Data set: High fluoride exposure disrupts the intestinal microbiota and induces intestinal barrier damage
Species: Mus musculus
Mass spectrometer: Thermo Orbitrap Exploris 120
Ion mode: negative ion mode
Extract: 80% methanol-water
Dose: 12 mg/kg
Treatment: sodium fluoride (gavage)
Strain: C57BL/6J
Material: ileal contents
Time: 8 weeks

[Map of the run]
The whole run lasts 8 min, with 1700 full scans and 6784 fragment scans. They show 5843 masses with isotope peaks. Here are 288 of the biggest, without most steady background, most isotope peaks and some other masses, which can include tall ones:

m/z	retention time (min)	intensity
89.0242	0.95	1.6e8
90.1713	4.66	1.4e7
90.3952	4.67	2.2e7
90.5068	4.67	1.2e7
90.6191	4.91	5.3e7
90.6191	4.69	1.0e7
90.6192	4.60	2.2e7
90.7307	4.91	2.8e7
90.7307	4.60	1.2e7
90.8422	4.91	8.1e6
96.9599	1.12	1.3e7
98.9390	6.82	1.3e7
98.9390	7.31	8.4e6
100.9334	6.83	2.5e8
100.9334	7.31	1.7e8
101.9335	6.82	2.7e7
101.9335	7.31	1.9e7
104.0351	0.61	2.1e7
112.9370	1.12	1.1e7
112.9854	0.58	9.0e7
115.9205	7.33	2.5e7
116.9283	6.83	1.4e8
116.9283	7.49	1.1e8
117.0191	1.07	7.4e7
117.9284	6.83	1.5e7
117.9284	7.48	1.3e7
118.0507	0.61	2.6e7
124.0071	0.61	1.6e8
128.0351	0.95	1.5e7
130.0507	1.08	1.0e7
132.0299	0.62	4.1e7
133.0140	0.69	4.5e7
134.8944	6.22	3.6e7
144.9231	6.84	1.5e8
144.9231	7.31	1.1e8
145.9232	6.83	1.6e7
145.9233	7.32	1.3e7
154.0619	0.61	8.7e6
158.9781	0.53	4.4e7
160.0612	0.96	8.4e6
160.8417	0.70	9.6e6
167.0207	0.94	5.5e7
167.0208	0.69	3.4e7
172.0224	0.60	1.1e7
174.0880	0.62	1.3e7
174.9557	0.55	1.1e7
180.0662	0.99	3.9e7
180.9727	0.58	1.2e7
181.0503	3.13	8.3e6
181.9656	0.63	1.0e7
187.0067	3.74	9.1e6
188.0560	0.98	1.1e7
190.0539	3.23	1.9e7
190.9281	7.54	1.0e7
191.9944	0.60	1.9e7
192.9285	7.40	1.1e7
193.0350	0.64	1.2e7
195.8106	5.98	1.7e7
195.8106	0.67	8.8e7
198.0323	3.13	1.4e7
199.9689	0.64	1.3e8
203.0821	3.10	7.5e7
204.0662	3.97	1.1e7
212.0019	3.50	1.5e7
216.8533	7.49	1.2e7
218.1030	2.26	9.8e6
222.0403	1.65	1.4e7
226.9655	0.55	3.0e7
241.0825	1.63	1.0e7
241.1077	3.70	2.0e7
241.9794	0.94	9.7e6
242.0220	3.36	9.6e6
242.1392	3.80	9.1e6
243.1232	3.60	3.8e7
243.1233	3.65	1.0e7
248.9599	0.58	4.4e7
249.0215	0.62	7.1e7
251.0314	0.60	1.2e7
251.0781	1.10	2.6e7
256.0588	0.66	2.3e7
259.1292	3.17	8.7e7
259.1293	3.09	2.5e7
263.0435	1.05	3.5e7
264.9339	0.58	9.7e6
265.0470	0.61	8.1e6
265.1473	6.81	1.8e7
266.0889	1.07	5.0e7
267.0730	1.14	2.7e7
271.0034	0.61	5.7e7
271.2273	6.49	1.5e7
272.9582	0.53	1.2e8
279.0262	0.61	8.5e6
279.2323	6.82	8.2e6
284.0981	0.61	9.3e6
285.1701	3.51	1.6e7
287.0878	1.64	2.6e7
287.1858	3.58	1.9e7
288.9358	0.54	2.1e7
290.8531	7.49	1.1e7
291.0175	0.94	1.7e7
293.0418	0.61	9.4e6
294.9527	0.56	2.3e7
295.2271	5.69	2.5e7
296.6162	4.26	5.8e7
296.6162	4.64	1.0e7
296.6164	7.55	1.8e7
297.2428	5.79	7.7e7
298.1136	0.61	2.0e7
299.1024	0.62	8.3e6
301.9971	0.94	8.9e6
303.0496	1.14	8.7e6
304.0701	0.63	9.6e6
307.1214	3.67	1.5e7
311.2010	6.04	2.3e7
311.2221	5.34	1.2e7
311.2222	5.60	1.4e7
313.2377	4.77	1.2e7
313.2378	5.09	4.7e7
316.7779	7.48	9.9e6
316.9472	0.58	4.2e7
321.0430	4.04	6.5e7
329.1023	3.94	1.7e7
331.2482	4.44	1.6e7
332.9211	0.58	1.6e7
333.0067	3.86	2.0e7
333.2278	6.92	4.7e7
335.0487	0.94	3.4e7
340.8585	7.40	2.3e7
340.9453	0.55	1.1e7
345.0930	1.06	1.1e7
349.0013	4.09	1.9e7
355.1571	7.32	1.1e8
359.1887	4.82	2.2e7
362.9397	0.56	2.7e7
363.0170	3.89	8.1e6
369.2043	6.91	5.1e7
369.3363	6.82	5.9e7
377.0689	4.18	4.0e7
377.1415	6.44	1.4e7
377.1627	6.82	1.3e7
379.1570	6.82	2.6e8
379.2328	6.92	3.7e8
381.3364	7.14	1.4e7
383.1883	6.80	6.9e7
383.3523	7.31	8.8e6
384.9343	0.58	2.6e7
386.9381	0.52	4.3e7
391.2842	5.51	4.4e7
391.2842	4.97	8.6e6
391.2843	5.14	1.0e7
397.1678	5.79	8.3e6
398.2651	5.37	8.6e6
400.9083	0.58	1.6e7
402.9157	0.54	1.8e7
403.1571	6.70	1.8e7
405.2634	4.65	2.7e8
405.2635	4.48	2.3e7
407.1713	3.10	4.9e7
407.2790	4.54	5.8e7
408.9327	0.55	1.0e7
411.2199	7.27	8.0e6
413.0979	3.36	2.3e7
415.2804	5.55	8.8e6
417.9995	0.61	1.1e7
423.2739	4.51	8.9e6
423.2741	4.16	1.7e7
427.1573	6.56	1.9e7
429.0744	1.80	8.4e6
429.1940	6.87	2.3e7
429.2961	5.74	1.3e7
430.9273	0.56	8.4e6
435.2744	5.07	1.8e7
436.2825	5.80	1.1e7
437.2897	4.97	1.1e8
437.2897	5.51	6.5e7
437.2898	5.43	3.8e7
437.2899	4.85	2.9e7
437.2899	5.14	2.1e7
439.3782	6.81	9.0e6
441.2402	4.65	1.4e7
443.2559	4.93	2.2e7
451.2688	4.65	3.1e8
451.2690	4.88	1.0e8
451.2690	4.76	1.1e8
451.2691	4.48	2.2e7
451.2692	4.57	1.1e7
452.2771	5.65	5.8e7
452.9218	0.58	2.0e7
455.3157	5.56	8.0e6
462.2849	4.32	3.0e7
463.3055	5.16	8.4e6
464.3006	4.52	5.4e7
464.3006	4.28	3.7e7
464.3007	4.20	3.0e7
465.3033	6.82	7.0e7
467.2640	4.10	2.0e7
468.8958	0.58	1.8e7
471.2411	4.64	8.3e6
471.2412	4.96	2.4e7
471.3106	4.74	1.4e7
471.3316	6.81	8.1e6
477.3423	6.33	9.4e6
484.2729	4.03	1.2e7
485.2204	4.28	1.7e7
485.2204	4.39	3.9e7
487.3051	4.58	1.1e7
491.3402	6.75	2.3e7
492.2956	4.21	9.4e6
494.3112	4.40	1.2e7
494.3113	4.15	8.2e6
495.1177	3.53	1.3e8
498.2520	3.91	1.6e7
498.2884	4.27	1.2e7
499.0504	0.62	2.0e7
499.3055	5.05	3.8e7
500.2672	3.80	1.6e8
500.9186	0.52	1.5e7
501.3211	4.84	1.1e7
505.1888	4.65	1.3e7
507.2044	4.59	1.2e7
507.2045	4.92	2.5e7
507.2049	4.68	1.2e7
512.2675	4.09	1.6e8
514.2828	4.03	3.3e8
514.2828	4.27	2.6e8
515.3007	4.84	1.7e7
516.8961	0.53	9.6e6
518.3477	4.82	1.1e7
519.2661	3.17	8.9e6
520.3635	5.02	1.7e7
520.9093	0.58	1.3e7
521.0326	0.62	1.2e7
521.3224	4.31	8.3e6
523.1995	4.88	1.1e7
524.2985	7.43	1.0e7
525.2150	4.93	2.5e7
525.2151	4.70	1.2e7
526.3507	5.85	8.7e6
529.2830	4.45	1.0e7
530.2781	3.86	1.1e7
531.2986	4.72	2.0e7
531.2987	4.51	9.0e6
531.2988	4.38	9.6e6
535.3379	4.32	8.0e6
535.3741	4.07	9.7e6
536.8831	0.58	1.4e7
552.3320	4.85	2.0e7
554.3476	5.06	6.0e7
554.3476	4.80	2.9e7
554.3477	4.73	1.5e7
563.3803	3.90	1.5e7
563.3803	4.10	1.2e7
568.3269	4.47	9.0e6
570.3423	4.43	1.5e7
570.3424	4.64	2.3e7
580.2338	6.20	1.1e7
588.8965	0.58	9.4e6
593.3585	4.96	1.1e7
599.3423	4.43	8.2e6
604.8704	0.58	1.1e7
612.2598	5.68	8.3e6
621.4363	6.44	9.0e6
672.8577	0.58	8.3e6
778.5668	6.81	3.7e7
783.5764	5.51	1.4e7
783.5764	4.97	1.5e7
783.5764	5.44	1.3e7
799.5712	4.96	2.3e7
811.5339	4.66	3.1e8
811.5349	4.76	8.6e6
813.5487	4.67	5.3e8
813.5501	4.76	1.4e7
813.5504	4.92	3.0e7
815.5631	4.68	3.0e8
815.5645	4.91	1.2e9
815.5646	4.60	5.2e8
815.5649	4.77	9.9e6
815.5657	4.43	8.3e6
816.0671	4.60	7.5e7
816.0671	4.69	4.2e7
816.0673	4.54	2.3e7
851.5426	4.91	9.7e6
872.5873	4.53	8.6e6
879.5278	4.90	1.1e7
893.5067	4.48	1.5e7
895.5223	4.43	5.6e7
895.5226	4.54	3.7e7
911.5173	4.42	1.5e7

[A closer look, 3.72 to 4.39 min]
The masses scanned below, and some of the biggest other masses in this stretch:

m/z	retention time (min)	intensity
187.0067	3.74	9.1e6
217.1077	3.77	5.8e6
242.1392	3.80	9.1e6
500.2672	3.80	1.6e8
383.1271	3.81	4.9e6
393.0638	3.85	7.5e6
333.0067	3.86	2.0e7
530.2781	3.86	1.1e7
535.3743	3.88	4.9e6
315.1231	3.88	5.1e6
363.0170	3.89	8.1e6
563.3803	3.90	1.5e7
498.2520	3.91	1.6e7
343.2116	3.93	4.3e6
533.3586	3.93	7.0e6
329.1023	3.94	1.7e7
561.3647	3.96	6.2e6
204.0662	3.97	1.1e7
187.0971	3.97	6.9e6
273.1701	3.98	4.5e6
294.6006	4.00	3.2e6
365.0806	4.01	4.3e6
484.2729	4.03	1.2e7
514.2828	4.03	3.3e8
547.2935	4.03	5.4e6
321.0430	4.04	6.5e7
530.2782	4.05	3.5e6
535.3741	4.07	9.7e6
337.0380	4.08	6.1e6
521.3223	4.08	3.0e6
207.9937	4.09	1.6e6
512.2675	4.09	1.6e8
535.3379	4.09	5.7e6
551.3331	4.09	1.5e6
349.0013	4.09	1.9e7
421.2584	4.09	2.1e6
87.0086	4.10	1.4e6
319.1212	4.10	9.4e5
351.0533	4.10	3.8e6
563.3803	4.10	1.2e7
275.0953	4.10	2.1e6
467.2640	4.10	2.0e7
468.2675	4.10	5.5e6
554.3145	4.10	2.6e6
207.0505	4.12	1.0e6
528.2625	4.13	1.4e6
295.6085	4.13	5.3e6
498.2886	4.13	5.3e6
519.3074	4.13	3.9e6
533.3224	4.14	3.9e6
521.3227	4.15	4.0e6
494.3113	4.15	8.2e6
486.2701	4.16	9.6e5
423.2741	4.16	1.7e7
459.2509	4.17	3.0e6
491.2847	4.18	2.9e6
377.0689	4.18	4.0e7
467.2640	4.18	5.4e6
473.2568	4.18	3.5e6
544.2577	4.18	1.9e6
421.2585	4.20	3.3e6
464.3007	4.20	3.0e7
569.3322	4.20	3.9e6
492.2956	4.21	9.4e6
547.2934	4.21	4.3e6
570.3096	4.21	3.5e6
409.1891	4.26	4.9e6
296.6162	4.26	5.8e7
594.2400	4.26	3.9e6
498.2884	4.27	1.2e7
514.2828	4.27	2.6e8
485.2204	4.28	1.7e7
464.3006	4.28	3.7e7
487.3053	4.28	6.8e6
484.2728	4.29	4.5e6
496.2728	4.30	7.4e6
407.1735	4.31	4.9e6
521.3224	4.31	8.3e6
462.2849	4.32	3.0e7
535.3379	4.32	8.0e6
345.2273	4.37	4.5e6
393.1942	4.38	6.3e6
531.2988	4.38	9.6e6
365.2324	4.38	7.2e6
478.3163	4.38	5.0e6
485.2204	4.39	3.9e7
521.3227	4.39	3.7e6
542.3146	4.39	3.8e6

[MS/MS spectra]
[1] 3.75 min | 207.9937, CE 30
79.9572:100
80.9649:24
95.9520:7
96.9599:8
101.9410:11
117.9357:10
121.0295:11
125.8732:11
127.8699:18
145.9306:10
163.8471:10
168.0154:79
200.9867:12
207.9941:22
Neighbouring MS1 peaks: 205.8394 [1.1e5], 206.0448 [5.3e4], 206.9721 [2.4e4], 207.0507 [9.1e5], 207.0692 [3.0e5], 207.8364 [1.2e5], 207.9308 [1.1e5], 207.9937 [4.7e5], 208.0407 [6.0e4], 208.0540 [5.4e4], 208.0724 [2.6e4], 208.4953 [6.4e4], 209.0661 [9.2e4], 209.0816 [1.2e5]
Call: Reads as inorganic or metal-containing ion.

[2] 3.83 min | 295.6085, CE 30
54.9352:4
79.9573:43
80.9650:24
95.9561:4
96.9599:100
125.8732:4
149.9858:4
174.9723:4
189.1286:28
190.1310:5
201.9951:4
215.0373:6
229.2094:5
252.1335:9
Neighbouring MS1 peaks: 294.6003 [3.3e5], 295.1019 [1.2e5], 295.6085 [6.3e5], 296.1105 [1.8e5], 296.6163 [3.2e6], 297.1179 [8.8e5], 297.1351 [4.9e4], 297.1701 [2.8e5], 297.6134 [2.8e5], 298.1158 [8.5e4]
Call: Reads as inorganic or metal-containing ion.

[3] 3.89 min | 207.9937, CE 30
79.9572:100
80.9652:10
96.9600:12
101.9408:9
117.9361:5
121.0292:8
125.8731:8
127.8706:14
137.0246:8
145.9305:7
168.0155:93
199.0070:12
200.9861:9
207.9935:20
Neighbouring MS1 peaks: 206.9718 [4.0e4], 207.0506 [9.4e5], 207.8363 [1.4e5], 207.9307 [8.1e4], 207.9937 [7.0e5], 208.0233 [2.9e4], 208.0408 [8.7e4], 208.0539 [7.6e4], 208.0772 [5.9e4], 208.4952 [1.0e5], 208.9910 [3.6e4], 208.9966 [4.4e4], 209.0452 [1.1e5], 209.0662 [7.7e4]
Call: Reads as inorganic or metal-containing ion. This scan alone may not settle the call.

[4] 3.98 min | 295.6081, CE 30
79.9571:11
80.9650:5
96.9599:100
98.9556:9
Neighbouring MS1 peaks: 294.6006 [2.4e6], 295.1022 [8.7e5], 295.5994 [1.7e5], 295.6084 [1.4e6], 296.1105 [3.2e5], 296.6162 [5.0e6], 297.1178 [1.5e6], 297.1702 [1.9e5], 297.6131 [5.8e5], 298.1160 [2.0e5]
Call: Reads as multiply charged ion. This ion alone may not settle the call.

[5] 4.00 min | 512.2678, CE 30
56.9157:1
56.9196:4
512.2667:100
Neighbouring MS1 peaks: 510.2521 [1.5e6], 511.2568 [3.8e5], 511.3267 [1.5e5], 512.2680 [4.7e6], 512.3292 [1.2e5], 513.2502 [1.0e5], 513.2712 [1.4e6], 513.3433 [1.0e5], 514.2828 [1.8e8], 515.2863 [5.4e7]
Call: Best ion formula, uncertain: C26H42NO7S-. This ion alone may not settle the call.

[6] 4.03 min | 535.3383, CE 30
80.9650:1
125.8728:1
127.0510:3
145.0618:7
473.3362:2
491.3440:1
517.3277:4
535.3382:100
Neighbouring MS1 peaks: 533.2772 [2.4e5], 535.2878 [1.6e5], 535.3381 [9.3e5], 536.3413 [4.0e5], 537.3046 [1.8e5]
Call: [M-H]- of C29H48N2O7: Gln-CA, CC(CCC(=O)NC(CCC(N)=O)C(=O)O)C1CCC2C3C(O)CC4CC(O)CCC4(C)C3CC(O)C12C, or an isomer much like it.
Peak formulas, by exact mass:
127.0510 C5H7N2O2-
145.0618 C5H9N2O3-
473.3362 C28H45N2O4- (loss of CH2O3)
517.3277 C29H45N2O6- (loss of H2O)
535.3382 precursor

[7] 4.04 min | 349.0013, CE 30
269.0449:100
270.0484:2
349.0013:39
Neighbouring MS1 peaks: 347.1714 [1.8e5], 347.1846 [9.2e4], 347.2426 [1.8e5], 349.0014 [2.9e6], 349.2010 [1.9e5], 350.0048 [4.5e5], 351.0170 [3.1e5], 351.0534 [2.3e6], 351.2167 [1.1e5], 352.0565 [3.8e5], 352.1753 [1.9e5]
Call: Likely formula C15H10O8S ([M-H]-, ion C15H9O8S-).
Peak formulas, by exact mass:
269.0449 C15H9O5- (loss of SO3)
349.0013 precursor

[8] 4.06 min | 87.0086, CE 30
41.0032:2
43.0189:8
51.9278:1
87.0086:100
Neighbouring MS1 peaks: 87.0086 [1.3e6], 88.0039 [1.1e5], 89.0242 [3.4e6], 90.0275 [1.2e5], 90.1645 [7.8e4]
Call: Composition C3H3O3-; not identified further.
Peak formulas, by exact mass:
41.0032 C2HO- (loss of CH2O2)
43.0189 C2H3O- (loss of CO2)
87.0086 precursor

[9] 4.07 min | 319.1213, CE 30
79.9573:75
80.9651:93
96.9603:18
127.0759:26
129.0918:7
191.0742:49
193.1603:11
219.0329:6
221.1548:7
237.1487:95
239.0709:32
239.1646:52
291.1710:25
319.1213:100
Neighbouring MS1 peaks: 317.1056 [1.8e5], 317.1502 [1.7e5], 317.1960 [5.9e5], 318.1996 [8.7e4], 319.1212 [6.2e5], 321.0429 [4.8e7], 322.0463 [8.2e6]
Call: C14H23O6S- fits the precursor's mass; [M-H]- of C14H24O6S. Structure not assigned.
Peak formulas, by exact mass:
80.9651 HO3S-
96.9603 HO4S-
127.0759 C7H11O2- (loss of C7H12O4S)
129.0918 C7H13O2- (loss of C7H10O4S)
191.0742 C8H15O3S- (loss of C6H8O3)
193.1603 C13H21O- (loss of CH2O5S)
219.0329 C8H11O5S- (loss of C6H12O)
221.1548 C14H21O2- (loss of H2O4S)
237.1487 C14H21O3- (loss of H2O3S)
239.1646 C14H23O3- (loss of SO3)
319.1213 precursor

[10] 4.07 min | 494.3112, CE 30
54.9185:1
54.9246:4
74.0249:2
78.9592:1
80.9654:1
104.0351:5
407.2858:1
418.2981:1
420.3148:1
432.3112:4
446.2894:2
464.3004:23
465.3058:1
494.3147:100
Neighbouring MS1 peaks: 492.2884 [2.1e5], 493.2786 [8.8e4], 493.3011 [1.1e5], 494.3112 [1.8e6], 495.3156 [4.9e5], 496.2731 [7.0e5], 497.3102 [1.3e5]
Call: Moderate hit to Ser-CA, CC(CCC(=O)NC(CO)C(=O)O)C1CCC2C3C(O)CC4CC(O)CCC4(C)C3CC(O)C12C; C27H45NO7 as [M-H]-. The formula is firmer than the structure. The isomer Ser-aMCA (CC(CCC(=O)NC(CO)C(=O)O)C1CCC2C3C(O)C(O)C4CC(O)CCC4(C)C3CCC12C) fits about as well.
Peak formulas, by exact mass:
74.0249 C2H4NO2-
104.0351 C3H6NO3-
432.3112 C26H42NO4- (loss of CH2O3)
446.2894 C26H40NO5- (loss of CH4O2)
464.3004 C26H42NO6- (loss of CH2O)
494.3147 precursor

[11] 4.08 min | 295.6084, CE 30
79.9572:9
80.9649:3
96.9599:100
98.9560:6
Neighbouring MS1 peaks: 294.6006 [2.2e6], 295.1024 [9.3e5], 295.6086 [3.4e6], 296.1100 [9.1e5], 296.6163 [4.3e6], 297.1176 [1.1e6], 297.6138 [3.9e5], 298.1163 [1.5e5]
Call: Reads as multiply charged ion. This ion alone may not settle the call.

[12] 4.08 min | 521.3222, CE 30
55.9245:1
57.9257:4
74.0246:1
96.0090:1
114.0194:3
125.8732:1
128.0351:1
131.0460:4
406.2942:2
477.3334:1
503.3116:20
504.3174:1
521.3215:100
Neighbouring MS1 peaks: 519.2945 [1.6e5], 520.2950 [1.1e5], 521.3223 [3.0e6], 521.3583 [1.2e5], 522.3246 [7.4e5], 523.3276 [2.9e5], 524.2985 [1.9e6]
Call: Composition C28H45N2O7-; not identified further.
Peak formulas, by exact mass:
114.0194 C4H4NO3-
128.0351 C5H6NO3-
131.0460 C4H7N2O3-
477.3334 C27H45N2O5- (loss of CO2)
503.3116 C28H43N2O6- (loss of H2O)
521.3215 precursor

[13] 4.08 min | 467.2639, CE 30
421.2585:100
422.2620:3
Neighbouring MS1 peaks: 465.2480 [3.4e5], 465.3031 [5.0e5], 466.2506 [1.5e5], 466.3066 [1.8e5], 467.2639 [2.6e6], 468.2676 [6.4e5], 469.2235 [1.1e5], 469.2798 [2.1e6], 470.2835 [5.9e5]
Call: Composition C25H39O8-; not identified further.
Peak formulas, by exact mass:
421.2585 C24H37O6- (loss of CH2O2)

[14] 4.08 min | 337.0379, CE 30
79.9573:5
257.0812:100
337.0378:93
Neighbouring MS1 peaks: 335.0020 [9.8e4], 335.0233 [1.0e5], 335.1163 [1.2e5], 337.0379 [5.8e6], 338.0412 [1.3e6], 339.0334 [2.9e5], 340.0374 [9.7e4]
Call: Likely formula C15H14O7S ([M-H]-, ion C15H13O7S-).
Peak formulas, by exact mass:
257.0812 C15H13O4- (loss of SO3)
337.0378 precursor

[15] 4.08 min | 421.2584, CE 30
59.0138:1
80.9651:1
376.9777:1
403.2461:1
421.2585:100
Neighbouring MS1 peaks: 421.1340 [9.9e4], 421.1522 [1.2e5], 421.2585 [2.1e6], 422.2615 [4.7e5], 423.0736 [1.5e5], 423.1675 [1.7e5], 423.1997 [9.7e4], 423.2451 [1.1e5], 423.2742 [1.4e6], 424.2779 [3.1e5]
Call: Elutes with scan 13, whose fragments include this mass, so it may be a piece formed before the scan. From this scan alone: Composition C24H37O6-; not identified further. This scan alone may not settle the call.

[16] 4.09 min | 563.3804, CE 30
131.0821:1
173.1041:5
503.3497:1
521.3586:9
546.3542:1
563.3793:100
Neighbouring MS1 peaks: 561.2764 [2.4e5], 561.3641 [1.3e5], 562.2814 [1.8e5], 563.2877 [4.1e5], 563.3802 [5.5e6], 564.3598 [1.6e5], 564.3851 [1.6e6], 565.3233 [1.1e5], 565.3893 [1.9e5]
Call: Composition C30H51N4O6-; not identified further.
Peak formulas, by exact mass:
131.0821 C5H11N2O2-
173.1041 C6H13N4O2-
521.3586 C29H49N2O6- (loss of CH2N2)
546.3542 C30H48N3O6- (loss of NH3)
563.3793 precursor

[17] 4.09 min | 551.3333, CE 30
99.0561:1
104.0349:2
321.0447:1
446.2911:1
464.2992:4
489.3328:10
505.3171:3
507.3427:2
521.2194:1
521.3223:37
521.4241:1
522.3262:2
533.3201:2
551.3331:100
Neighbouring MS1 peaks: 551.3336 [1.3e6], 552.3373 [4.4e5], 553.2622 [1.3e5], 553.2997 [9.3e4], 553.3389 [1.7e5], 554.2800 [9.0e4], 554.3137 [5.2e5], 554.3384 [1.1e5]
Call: Likely formula C29H48N2O8 ([M-H]-, ion C29H47N2O8-). Class: Steroids and steroid derivatives.
Peak formulas, by exact mass:
104.0349 C3H6NO3-
489.3328 C28H45N2O5- (loss of CH2O3)
507.3427 C28H47N2O6- (loss of CO2)
521.3223 C28H45N2O7- (loss of CH2O)
551.3331 precursor

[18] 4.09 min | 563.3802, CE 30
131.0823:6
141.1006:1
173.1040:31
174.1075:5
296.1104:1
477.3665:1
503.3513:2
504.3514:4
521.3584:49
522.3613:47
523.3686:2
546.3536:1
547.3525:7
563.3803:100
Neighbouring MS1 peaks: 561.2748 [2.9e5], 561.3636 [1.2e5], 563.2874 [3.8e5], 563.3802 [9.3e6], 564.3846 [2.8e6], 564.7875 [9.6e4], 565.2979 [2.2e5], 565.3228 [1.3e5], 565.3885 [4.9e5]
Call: [M-H]- of C30H52N4O6: Arg-CA, CC(CCC(=O)NC(CCCNC(=N)N)C(=O)O)C1CCC2C3C(O)CC4CC(O)CCC4(C)C3CC(O)C12C, or an isomer much like it. Class: Steroids and steroid derivatives.
Peak formulas, by exact mass:
131.0823 C5H11N2O2-
173.1040 C6H13N4O2-
521.3584 C29H49N2O6- (loss of CH2N2)
563.3803 precursor

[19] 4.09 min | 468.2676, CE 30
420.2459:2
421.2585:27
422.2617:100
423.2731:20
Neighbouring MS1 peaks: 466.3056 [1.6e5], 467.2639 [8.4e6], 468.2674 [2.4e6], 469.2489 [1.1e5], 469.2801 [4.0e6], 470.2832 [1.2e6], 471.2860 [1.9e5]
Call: Composition C25H39O8-; not identified further. The selected precursor is its M+1 isotope peak.

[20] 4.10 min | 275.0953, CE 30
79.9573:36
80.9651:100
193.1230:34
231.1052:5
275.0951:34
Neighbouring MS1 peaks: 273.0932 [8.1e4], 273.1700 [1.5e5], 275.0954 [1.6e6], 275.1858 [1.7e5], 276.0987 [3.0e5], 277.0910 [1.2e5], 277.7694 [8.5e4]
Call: Composition C12H19O5S-; not identified further.
Peak formulas, by exact mass:
80.9651 HO3S- (loss of C12H18O2)
193.1230 C12H17O2- (loss of H2O3S)
231.1052 C11H19O3S- (loss of CO2)
275.0951 precursor

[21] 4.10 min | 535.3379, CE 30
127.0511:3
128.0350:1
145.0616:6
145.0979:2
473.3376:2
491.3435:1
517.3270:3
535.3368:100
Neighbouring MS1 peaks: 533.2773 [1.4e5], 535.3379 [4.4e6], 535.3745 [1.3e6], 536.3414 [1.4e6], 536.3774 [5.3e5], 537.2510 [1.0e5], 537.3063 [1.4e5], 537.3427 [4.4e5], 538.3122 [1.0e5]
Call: [M-H]- of C29H48N2O7. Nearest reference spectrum Gln-CA, CC(CCC(=O)NC(CCC(N)=O)C(=O)O)C1CCC2C3C(O)CC4CC(O)CCC4(C)C3CC(O)C12C; the fit is partial, so an isomer is as likely. Alternative with the same formula: Gln-aMCA (CC(CCC(=O)NC(CCC(N)=O)C(=O)O)C1CCC2C3C(O)C(O)C4CC(O)CCC4(C)C3CCC12C).
Peak formulas, by exact mass:
127.0511 C5H7N2O2-
128.0350 C5H6NO3-
145.0616 C5H9N2O3-
473.3376 C28H45N2O4- (loss of CH2O3)
517.3270 C29H45N2O6- (loss of H2O)
535.3368 precursor

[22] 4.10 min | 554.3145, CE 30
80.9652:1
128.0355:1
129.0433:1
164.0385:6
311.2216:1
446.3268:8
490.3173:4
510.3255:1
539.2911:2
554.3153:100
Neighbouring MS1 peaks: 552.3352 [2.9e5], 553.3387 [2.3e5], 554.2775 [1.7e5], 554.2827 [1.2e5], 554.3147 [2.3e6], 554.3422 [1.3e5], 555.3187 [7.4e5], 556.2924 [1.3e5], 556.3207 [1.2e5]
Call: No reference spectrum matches. Ranked ion formulas (unconfirmed): C29H48NO7S-, score 0.53. The first would be C29H49NO7S as [M-H]-. If C29H48NO7S-: fragment formulas: 510.3255 C28H48NO5S-, 490.3173 C28H44NO6-, 446.3268 C27H44NO4-, 311.2216 C18H31O4-, 164.0385 C5H10NO3S-, 128.0355 C5H6NO3-, 80.9652 HO3S-. Precursor loses CO2 to 510.3255.

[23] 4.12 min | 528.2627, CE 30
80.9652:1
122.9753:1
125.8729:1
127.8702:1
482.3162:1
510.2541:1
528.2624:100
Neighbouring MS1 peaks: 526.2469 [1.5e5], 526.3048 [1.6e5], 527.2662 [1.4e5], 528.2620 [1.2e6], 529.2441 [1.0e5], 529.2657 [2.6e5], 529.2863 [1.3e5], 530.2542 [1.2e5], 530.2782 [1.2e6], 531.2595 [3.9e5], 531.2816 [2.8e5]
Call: Best ion formula, uncertain: C26H42NO8S-. This scan alone may not settle the call.

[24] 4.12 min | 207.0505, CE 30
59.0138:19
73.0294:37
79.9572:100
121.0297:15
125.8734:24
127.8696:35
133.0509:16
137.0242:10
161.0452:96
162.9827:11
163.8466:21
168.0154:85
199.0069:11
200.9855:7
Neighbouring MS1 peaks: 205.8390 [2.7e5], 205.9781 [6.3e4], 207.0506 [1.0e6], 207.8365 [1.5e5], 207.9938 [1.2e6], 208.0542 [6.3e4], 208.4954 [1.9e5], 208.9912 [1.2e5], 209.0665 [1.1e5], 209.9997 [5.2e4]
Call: Composition C7H11O7-; not identified further. Some main peaks are unassigned, so the spectrum may be mixed.

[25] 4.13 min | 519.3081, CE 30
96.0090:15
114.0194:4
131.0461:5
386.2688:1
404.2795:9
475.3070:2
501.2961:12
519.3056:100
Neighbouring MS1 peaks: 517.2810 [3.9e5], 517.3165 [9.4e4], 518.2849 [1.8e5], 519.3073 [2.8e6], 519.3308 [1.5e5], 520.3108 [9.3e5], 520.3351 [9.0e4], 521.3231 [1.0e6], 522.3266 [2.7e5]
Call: Composition C28H43N2O7-; not identified further.
Peak formulas, by exact mass:
96.0090 C4H2NO2-
114.0194 C4H4NO3-
131.0461 C4H7N2O3-
386.2688 C24H36NO3- (loss of C4H7NO4)
404.2795 C24H38NO4- (loss of C4H5NO3)
501.2961 C28H41N2O6- (loss of H2O)
519.3056 precursor

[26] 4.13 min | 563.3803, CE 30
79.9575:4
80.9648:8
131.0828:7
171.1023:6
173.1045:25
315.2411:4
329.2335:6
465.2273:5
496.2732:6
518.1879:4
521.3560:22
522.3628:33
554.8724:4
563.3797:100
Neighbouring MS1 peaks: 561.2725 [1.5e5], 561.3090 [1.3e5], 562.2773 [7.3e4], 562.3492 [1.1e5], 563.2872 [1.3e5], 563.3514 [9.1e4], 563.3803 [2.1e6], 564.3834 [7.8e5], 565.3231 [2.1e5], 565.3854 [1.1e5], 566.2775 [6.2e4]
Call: Composition C30H51N4O6-; not identified further.

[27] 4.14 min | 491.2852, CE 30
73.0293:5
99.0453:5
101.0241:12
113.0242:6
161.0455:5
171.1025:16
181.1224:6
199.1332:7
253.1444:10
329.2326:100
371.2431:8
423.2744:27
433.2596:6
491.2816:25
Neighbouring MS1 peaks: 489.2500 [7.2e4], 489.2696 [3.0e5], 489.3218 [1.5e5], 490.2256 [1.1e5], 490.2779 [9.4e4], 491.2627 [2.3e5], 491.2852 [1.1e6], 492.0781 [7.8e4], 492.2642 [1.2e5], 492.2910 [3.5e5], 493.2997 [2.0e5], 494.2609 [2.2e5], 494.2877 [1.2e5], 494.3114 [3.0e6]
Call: Composition C24H43O10-; not identified further.
Peak formulas, by exact mass:
73.0293 C3H5O2-
99.0453 C5H7O2-
101.0241 C4H5O3-
113.0242 C5H5O3-
161.0455 C6H9O5-
171.1025 C9H15O3-
181.1224 C11H17O2-
199.1332 C11H19O3-
253.1444 C14H21O4-
329.2326 C18H33O5- (loss of C6H10O5)
371.2431 C20H35O6- (loss of C4H8O4)
491.2816 precursor

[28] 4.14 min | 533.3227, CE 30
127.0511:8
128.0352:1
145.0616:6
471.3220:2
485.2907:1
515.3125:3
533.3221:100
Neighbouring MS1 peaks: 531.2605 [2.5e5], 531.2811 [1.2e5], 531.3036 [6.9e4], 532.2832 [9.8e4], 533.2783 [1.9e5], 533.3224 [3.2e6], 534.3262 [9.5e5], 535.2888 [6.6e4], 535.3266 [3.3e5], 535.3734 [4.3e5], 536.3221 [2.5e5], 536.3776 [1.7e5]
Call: Likely formula C29H46N2O7 ([M-H]-, ion C29H45N2O7-).
Peak formulas, by exact mass:
127.0511 C5H7N2O2-
128.0352 C5H6NO3-
145.0616 C5H9N2O3-
471.3220 C28H43N2O4- (loss of CH2O3)
515.3125 C29H43N2O6- (loss of H2O)
533.3221 precursor

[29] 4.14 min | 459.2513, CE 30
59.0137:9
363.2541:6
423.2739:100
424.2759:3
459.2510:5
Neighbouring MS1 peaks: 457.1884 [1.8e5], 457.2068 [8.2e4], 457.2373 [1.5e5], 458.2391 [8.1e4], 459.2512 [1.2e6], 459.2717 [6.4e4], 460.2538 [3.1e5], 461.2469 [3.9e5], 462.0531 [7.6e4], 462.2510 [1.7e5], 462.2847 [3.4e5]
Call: Likely formula C24H40O6 ([M+Cl]-, ion C24H40ClO6-).
Peak formulas, by exact mass:
59.0137 C2H3O2-
363.2541 C22H35O4- (loss of C2H5ClO2)
423.2739 C24H39O6- (loss of HCl)
459.2510 precursor

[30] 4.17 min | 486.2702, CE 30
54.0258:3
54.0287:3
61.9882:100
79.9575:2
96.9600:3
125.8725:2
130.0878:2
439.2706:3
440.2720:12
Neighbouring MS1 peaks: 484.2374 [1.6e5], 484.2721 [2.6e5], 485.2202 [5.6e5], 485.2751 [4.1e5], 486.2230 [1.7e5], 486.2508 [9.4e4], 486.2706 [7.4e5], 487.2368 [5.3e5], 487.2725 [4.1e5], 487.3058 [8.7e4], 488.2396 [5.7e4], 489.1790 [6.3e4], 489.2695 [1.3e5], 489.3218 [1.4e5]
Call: Appears at about the same time as scan 29, and together they fit one molecule, C24H40O6, as [M+Cl]- there and [M+NO3]- here. That would make the ion C24H40NO9-.

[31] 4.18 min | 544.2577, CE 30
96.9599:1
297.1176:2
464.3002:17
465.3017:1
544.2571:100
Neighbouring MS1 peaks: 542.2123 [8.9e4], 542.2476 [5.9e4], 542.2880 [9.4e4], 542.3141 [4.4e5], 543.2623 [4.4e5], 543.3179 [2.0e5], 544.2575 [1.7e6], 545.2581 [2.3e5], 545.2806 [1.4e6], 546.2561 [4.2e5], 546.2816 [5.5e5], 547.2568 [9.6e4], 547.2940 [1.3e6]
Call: Likely formula C26H43NO9S ([M-H]-, ion C26H42NO9S-).
Peak formulas, by exact mass:
96.9599 HO4S-
297.1176 C11H21O9-
464.3002 C26H42NO6- (loss of SO3)
544.2571 precursor

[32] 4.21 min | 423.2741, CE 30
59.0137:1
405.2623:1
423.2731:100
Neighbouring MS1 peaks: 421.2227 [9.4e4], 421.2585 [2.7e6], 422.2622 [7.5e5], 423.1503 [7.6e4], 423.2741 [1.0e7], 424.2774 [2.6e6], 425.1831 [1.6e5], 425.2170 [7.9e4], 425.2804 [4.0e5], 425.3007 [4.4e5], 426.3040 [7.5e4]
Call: Elutes with scan 29, and the two masses fit one molecule, C24H40O6, as [M+Cl]- there and [M-H]- here. So this ion is probably C24H39O6-.
Peak formulas, by exact mass:
59.0137 C2H3O2-
423.2731 precursor

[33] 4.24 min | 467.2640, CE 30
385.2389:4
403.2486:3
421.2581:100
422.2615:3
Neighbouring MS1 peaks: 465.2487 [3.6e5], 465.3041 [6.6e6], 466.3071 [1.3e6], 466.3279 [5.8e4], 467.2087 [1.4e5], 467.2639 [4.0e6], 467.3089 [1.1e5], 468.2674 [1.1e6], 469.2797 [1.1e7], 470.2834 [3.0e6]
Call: Composition C25H39O8-; not identified further.
Peak formulas, by exact mass:
421.2581 C24H37O6- (loss of CH2O2)

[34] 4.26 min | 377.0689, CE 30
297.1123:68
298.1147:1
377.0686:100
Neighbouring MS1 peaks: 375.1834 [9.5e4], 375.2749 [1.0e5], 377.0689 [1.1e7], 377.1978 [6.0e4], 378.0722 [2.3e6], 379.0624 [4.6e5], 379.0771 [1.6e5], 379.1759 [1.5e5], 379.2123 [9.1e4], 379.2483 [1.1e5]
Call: Likely formula C18H18O7S ([M-H]-, ion C18H17O7S-).
Peak formulas, by exact mass:
297.1123 C18H17O4- (loss of SO3)
377.0686 precursor

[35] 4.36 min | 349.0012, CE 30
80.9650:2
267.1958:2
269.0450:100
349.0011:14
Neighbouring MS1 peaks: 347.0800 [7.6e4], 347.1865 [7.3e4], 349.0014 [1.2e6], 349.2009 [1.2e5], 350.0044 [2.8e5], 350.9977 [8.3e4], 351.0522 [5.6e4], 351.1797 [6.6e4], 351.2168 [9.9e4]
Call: Likely formula C15H10O8S ([M-H]-, ion C15H9O8S-).
Peak formulas, by exact mass:
269.0450 C15H9O5- (loss of SO3)
349.0011 precursor

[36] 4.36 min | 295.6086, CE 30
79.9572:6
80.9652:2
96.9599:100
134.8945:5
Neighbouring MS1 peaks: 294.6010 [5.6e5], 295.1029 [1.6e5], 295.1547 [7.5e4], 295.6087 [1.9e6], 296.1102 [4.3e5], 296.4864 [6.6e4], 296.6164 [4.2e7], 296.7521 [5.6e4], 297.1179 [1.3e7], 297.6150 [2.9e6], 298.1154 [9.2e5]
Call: Reads as inorganic or metal-containing ion.

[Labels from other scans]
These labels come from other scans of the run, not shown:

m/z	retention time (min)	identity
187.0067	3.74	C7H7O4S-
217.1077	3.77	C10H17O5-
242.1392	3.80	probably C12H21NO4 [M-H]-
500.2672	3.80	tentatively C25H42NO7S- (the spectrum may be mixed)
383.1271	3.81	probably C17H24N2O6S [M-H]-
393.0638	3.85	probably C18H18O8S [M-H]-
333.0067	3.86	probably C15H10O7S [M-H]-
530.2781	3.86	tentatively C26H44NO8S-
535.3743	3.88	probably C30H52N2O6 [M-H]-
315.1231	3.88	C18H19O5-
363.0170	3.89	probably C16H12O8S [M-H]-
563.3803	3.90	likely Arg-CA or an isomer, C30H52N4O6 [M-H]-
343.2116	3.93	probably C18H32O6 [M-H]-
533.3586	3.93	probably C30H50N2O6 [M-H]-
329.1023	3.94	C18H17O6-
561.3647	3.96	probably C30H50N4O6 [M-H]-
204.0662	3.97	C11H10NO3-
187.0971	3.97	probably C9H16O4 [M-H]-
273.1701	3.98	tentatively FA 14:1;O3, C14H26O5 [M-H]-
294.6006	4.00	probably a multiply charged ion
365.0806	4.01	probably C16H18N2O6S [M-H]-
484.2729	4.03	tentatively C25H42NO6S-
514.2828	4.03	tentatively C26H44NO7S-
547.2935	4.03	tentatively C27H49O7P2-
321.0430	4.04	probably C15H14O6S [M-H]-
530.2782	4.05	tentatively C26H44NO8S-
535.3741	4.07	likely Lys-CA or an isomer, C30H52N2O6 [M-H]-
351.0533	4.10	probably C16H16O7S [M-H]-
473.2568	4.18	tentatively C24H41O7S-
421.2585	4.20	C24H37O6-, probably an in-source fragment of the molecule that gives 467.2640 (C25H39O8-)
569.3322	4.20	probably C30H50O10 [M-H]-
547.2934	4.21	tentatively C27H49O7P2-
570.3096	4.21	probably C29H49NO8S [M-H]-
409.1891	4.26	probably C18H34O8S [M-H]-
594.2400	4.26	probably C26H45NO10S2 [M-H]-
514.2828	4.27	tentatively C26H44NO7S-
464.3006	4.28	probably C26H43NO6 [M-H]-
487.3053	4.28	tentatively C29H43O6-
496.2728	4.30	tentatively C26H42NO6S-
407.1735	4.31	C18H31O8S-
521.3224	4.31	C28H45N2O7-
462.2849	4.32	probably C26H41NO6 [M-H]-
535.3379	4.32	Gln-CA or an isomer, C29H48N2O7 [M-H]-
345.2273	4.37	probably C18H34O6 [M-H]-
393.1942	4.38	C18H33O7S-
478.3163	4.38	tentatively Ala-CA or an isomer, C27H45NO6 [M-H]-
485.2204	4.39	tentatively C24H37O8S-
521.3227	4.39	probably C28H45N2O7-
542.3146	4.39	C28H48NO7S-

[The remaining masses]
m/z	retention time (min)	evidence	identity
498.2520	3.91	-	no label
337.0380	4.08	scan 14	probably C15H14O7S [M-H]-
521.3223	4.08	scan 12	C28H45N2O7-
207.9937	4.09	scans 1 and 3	probably an inorganic or metal-containing ion
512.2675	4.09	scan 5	tentatively C26H42NO7S-
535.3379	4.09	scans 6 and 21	Gln-CA or an isomer, C29H48N2O7 [M-H]-
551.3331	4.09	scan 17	probably C29H48N2O8 [M-H]-
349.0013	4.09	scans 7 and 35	probably C15H10O8S [M-H]-
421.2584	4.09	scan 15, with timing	C24H37O6-, probably an in-source fragment of the molecule that gives 467.2640 (C25H39O8-)
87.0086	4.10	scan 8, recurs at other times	C3H3O3- (perhaps background, or a peak's tail)
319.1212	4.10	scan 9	probably C14H24O6S [M-H]-
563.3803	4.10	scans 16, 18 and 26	Arg-CA or an isomer, C30H52N4O6 [M-H]-
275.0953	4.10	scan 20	C12H19O5S-
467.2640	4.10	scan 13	C25H39O8-
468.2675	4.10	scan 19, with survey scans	probably an isotope peak of 467.2640
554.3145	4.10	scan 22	no label
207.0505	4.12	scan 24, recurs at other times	probably C7H11O7- (the spectrum may be mixed) (perhaps background, or a peak's tail)
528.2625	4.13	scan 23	tentatively C26H42NO8S-
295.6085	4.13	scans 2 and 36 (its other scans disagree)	probably an inorganic or metal-containing ion
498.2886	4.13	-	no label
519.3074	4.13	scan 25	C28H43N2O7-
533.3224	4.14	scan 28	probably C29H46N2O7 [M-H]-
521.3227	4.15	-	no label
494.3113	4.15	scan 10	tentatively Ser-CA or an isomer, C27H45NO7 [M-H]-
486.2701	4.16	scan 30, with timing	probably [M+NO3]- of the molecule that gives 459.2509 (C24H40O6)
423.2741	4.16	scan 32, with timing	probably [M-H]- of the molecule that gives 459.2509 (C24H40O6)
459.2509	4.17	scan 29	probably C24H40O6 [M+Cl]-
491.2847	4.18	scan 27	C24H43O10-
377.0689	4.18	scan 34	probably C18H18O7S [M-H]-
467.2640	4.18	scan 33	C25H39O8-
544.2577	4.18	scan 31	probably C26H43NO9S [M-H]-
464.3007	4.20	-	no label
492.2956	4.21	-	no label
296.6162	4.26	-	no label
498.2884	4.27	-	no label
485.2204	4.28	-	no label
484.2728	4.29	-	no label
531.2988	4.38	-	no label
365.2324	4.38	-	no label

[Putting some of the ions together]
- At 4.17 min, 3 masses probably come from one molecule, C24H40O6: 459.2509 [M+Cl]-, 423.2741 [M-H]- and 486.2701 [M+NO3]-.